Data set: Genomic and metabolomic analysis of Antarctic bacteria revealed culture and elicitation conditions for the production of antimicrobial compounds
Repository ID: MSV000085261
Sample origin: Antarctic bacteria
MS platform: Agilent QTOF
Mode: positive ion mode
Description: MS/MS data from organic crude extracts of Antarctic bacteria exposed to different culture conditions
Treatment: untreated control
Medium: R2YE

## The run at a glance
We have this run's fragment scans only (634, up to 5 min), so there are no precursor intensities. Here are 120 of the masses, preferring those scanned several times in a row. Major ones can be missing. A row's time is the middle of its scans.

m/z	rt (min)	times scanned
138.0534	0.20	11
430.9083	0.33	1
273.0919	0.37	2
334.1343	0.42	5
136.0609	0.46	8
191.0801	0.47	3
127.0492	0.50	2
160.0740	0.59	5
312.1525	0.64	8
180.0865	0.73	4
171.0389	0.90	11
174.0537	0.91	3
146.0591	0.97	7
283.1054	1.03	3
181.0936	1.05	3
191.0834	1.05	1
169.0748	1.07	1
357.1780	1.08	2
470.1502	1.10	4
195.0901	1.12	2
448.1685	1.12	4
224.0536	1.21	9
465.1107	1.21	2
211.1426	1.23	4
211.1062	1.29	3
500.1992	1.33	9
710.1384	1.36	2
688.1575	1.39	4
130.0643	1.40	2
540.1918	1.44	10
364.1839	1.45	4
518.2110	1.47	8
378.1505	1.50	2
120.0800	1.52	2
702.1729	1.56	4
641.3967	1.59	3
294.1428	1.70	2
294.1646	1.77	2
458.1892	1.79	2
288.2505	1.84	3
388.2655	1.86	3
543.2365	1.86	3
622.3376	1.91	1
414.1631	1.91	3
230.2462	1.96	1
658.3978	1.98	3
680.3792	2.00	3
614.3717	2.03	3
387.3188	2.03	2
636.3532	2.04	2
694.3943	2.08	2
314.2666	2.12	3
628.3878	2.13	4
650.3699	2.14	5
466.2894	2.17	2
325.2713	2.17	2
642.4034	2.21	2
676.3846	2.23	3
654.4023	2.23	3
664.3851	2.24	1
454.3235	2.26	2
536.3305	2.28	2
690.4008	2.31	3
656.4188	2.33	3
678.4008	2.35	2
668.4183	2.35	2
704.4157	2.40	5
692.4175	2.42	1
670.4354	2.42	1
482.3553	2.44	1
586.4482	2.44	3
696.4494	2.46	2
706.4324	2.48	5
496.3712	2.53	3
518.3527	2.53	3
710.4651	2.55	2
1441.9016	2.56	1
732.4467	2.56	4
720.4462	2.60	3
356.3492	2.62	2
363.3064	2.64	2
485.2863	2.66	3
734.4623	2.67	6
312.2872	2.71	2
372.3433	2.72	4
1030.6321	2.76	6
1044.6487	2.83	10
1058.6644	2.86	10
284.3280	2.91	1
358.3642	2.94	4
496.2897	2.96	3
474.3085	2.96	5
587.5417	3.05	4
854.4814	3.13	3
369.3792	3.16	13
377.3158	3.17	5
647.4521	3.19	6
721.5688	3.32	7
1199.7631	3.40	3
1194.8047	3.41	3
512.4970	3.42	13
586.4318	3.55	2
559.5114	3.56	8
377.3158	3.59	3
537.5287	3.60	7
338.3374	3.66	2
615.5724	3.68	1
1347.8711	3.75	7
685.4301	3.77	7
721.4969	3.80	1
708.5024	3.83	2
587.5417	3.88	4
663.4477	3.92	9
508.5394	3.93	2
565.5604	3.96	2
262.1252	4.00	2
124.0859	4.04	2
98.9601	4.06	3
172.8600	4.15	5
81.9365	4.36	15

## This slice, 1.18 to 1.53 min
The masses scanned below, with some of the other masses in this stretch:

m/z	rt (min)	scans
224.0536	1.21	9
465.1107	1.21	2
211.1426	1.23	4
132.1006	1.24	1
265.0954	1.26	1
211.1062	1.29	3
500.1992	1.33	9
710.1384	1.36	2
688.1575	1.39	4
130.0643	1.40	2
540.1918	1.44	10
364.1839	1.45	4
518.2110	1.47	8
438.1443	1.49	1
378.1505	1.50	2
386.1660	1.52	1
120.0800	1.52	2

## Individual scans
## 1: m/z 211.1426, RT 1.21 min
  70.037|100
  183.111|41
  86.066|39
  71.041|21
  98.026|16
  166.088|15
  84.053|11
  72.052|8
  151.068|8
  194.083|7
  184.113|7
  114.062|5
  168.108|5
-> Best ion formula, uncertain: C11H19N2O2+.

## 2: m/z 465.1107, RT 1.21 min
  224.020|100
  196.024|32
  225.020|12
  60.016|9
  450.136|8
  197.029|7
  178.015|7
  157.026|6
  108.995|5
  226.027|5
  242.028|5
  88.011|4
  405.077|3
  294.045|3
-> Best ion formula, uncertain: C20H21N2O11+. A better scan would help confirm this. Confidence 0.73.
Fragment ions: 196.024 = C8H6NO5+; 242.028 = C9H8NO7+
Candidates for C20H20N2O11 [M+H]+, with the chance of each: 2,3-dihydroxy-N-benzoylserine dimer, O=C(NC(COC(=O)C(CO)NC(=O)c1cccc(O)c1O)C(=O)O)c1cccc(O)c1O 24%; NC(CO)C(=O)OCC(C(=O)O)N(C(=O)c1cccc(O)c1O)C(=O)c1cccc(O)c1O 6%; O=C(NC(CO)C(=O)N(C(=O)c1cccc(O)c1O)C(CO)C(=O)O)c1cccc(O)c1O 5%; other 65%

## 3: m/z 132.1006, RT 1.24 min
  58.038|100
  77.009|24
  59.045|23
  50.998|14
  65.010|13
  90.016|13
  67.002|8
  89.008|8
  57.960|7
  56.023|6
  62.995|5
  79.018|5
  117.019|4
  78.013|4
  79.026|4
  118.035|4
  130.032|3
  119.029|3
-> The ion is C6H14NO2+. A better scan would help confirm this. Much of the strong signal is not assigned to this ion.

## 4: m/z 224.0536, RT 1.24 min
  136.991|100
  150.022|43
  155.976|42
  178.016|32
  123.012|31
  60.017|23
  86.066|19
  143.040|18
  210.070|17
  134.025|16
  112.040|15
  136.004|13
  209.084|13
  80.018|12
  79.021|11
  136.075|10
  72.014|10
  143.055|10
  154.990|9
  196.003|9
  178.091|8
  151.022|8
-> The ion is C10H10NO5+. A better scan would help confirm this. Much of the strong signal is not assigned to this ion.

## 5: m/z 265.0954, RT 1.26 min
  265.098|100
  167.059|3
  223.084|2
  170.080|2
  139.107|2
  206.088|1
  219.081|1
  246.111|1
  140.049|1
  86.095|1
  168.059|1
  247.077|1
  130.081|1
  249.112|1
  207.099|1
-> The ion is C16H13N2O2+. A better scan would help confirm this.

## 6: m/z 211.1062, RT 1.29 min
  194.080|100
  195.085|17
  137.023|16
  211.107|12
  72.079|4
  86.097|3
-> Likely formula C10H14N2O3 ([M+H]+, ion C10H15N2O3+). Confidence 0.99.
Fragment ions: 137.023 = C7H5O3+; 194.080 = C10H12NO3+; 211.107 = precursor
Candidates for C10H14N2O3 [M+H]+, with the chance of each: N-(3-aminopropyl)-2,3-dihydroxybenzamide, NCCCNC(=O)c1cccc(O)c1O 36%; N-(3-aminopropyl)-2,5-dihydroxybenzamide, NCCCNC(=O)c1cc(O)ccc1O 15%; N-(3-aminopropyl)-2,4-dihydroxybenzamide, NCCCNC(=O)c1ccc(O)cc1O 10%; other 39%

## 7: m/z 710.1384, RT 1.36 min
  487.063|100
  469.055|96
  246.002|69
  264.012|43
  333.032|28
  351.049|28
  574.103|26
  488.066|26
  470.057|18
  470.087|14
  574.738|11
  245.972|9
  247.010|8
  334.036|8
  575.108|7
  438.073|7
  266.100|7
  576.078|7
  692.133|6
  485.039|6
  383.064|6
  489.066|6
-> Best ion formula, uncertain: C30H29N3NaO16+. Another ion of the same compound would help confirm this. Confidence 0.73.
Fragment ions: 692.133 = C30H27N3NaO15+

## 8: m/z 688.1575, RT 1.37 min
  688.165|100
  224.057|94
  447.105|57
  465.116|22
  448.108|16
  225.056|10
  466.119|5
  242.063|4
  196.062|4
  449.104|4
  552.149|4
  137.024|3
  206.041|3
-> Likely formula C30H29N3O16 ([M+H]+, ion C30H30N3O16+). Confidence 0.75.
Candidates for C30H29N3O16 [M+H]+, with the chance of each: apo-Enterobactin, O=C(NC(COC(=O)C(COC(=O)C(CO)NC(=O)c1cccc(O)c1O)NC(=O)c1cccc(O)c1O)C(=O)O)c1cccc(O)c1O 43%; O=C(NC(CO)C(=O)OCC(NC(=O)c1cccc(O)c1O)C(=O)OC(=O)C(CO)NC(=O)c1cccc(O)c1O)c1cccc(O)c1O 16%; other 41%

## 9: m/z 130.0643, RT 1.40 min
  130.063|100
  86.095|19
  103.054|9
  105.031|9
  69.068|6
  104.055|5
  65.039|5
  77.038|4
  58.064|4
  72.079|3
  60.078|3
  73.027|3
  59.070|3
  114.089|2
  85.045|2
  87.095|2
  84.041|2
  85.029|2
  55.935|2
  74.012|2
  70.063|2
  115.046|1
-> The ion is C9H8N+. A better scan would help confirm this.

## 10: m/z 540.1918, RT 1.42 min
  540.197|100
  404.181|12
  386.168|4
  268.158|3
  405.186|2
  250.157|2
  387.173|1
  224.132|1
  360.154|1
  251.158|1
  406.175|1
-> Likely formula C25H31N3O9 ([M+Na]+, ion C25H31N3NaO9+). Another ion of the same compound would help confirm this. Confidence 0.70.

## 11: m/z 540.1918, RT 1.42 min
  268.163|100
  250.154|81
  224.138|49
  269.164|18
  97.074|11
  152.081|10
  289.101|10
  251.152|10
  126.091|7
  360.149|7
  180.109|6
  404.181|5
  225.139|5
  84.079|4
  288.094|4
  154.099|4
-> Best ion formula, uncertain: C25H31N3NaO9+. Another ion of the same compound would help confirm this. Confidence 0.68.
Fragment ions: 84.079 = C5H10N+; 126.091 = C7H12NO+; 152.081 = C7H10N3O+; 180.109 = C7H15N3NaO+

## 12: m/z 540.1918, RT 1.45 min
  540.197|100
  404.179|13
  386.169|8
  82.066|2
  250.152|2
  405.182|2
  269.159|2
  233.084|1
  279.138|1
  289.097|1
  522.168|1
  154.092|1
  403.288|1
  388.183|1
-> Likely formula C25H31N3O9 ([M+Na]+, ion C25H31N3NaO9+). Another ion of the same compound would help confirm this. Confidence 0.71.
Fragment ions: 82.066 = C5H8N+; 279.138 = C19H19O2+; 540.197 = precursor

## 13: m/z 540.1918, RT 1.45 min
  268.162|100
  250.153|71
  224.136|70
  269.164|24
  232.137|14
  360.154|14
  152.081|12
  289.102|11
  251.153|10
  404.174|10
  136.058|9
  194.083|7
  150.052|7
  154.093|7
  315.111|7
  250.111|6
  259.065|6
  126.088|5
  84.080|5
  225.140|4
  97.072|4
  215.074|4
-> Likely formula C25H31N3O9 ([M+Na]+, ion C25H31N3NaO9+). Another ion of the same compound would help confirm this. Confidence 0.70.
Fragment ions: 84.080 = C5H10N+; 97.072 = C3H10N2Na+; 126.088 = C5H13NNaO+; 152.081 = C7H10N3O+; 224.136 = C9H19N3NaO2+; 268.162 = C11H23N3NaO3+

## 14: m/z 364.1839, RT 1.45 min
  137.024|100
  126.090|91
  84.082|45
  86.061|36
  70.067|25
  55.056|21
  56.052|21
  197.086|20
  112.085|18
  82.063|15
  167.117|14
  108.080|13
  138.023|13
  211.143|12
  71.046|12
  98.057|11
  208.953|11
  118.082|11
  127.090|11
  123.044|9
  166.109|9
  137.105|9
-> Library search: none. Formula: undetermined. Fragments with one fitting formula: 86.061 C4H8NO+, 84.082 C5H10N+.

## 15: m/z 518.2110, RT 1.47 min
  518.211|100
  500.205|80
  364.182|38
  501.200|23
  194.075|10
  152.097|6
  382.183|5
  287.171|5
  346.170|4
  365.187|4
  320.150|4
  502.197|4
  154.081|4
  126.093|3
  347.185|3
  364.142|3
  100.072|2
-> Appears at about the same time as scan 10, and the two masses fit one molecule, C25H31N3O9, as [M+Na]+ there and [M+H]+ here. So this ion is probably C25H32N3O9+.
Fragment ions: 154.081 = C3H12N3O4+; 194.075 = C5H12N3O5+; 320.150 = C17H22NO5+; 347.185 = C20H27O5+; 500.205 = C25H30N3O8+; 518.211 = precursor
Candidates for C25H31N3O9 [M+H]+, with the chance of each: O=C(O)CCC(=O)N(CCCCNC(=O)c1cccc(O)c1O)CCCNC(=O)c1cccc(O)c1O 13%; other 87%

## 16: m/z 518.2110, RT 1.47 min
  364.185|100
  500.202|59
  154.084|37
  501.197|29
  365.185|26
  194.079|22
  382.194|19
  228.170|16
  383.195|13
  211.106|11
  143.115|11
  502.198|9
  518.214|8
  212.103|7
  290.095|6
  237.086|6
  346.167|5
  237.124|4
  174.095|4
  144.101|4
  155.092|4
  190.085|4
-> Elutes with scan 10, and the two masses fit one molecule, C25H31N3O9, as [M+Na]+ there and [M+H]+ here. The ion is then C25H32N3O9+.
Fragment ions: 144.101 = C7H14NO2+; 154.084 = C8H12NO2+; 194.079 = C10H12NO3+; 211.106 = C10H15N2O3+; 212.103 = C9H14N3O3+; 228.170 = C11H22N3O2+; 237.086 = C11H13N2O4+; 237.124 = C12H17N2O3+; 290.095 = C10H16N3O7+; 364.185 = C18H26N3O5+; 383.195 = C22H27N2O4+; 500.202 = C25H30N3O8+; 518.214 = precursor
Candidates for C25H31N3O9 [M+H]+, with the chance of each: O=C(O)CCC(=O)N(CCCCNC(=O)c1cccc(O)c1O)CCCNC(=O)c1cccc(O)c1O 21%; other 79%

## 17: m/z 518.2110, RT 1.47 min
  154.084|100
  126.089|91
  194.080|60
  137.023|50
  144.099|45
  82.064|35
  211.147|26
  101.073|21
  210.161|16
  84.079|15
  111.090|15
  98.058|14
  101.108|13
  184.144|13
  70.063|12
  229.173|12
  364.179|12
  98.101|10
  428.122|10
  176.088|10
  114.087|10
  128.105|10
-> Comes out with scan 10, and the two masses fit one molecule, C25H31N3O9, as [M+Na]+ there and [M+H]+ here. So this ion is probably C25H32N3O9+.
Fragment ions: 82.064 = C5H8N+; 101.108 = C5H13N2+; 111.090 = C6H11N2+; 126.089 = C7H12NO+; 137.023 = C7H5O3+; 184.144 = C9H18N3O+; 194.080 = C10H12NO3+; 210.161 = C11H20N3O+; 211.147 = C16H19+
Candidates for C25H31N3O9 [M+H]+, with the chance of each: O=C(O)CCC(=O)N(CCCCNC(=O)c1cccc(O)c1O)CCCNC(=O)c1cccc(O)c1O 13%; other 87%

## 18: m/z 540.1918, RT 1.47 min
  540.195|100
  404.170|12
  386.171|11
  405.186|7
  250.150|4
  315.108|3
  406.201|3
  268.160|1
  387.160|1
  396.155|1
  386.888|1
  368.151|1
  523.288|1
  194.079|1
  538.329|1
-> Likely formula C25H31N3O9 ([M+Na]+, ion C25H31N3NaO9+). Another ion of the same compound would help confirm this. Confidence 0.71.
Fragment ions: 250.150 = C11H21N3NaO2+; 268.160 = C11H23N3NaO3+; 406.201 = C23H29NNaO4+; 540.195 = precursor

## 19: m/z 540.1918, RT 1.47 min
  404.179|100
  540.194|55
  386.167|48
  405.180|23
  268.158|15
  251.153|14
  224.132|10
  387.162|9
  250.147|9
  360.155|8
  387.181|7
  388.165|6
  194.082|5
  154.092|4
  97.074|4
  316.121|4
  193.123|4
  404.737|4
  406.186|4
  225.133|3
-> Likely formula C25H31N3O9 ([M+Na]+, ion C25H31N3NaO9+). Another ion of the same compound would help confirm this. Confidence 0.71.
Fragment ions: 194.082 = C10H12NO3+; 387.181 = C22H27O6+; 540.194 = precursor

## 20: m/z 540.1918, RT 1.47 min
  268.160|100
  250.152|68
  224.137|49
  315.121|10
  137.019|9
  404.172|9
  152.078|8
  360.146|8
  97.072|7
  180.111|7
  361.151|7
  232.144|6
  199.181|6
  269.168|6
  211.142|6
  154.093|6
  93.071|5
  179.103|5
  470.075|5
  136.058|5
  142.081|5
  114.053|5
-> Likely formula C25H31N3O9 ([M+Na]+, ion C25H31N3NaO9+). Another ion of the same compound would help confirm this. Confidence 0.71.
Fragment ions: 93.071 = C7H9+; 136.058 = C4H10NO4+; 152.078 = C5H11N3NaO+; 154.093 = C5H13N3NaO+; 199.181 = C11H23N2O+; 232.144 = C13H18N3O+; 268.160 = C11H23N3NaO3+

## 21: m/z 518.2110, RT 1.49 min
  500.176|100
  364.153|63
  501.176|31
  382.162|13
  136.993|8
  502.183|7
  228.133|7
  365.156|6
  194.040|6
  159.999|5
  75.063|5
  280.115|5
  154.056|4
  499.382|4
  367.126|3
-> Elutes with scan 10, and the two masses fit one molecule, C25H31N3O9, as [M+Na]+ there and [M+H]+ here. That would make the ion C25H32N3O9+.
Fragment ions: 159.999 = C3H2N3O5+; 194.040 = C4H8N3O6+; 228.133 = C10H18N3O3+; 502.183 = C24H28N3O9+
Candidates for C25H31N3O9 [M+H]+, with the chance of each: O=C(O)CCC(=O)N(CCCCNC(=O)c1cccc(O)c1O)CCCNC(=O)c1cccc(O)c1O 13%; other 87%

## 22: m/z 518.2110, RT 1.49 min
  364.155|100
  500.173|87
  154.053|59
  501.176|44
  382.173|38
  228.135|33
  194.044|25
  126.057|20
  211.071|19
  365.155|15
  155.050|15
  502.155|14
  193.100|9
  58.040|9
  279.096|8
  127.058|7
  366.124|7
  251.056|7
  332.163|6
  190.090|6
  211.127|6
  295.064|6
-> Comes out with scan 10, and the two masses fit one molecule, C25H31N3O9, as [M+Na]+ there and [M+H]+ here. So this ion is probably C25H32N3O9+.
Fragment ions: 155.050 = C11H7O+; 193.100 = C15H13+; 194.044 = C9H8NO4+; 211.071 = C9H11N2O4+; 211.127 = C7H19N2O5+; 251.056 = C12H11O6+; 279.096 = C13H15N2O5+; 364.155 = C22H22NO4+; 382.173 = C21H24N3O4+
Candidates for C25H31N3O9 [M+H]+, with the chance of each: O=C(O)CCC(=O)N(CCCCNC(=O)c1cccc(O)c1O)CCCNC(=O)c1cccc(O)c1O 13%; other 87%

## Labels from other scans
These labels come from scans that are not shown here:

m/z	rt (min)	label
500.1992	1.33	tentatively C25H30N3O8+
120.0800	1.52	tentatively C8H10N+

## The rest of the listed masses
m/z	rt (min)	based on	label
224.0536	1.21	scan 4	probably C10H10NO5+ (the spectrum may be mixed)
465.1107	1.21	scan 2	tentatively C20H21N2O11+
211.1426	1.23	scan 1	tentatively C11H19N2O2+
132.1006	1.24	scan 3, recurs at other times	probably C6H14NO2+ (the spectrum may be mixed) (perhaps background, or a peak's tail)
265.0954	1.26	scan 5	probably C16H13N2O2+
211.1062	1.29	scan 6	probably C10H14N2O3 [M+H]+
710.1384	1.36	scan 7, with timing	probably [M+Na]+ of the molecule that gives 688.1575 (C30H29N3O16)
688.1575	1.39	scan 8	probably C30H29N3O16 [M+H]+
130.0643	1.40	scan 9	probably C9H8N+
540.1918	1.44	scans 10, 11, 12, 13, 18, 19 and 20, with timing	probably [M+Na]+ of the molecule that gives 518.2110 (C25H31N3O9)
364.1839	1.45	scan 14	unknown
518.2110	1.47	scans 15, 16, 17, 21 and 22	probably C25H31N3O9 [M+H]+
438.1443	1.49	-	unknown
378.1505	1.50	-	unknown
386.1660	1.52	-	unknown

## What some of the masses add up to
- At 1.39 min, 2 masses probably come from one molecule, C30H29N3O16: 688.1575 [M+H]+ and 710.1384 [M+Na]+.
- At 1.47 min, 2 masses probably come from one molecule, C25H31N3O9: 518.2110 [M+H]+ and 540.1918 [M+Na]+.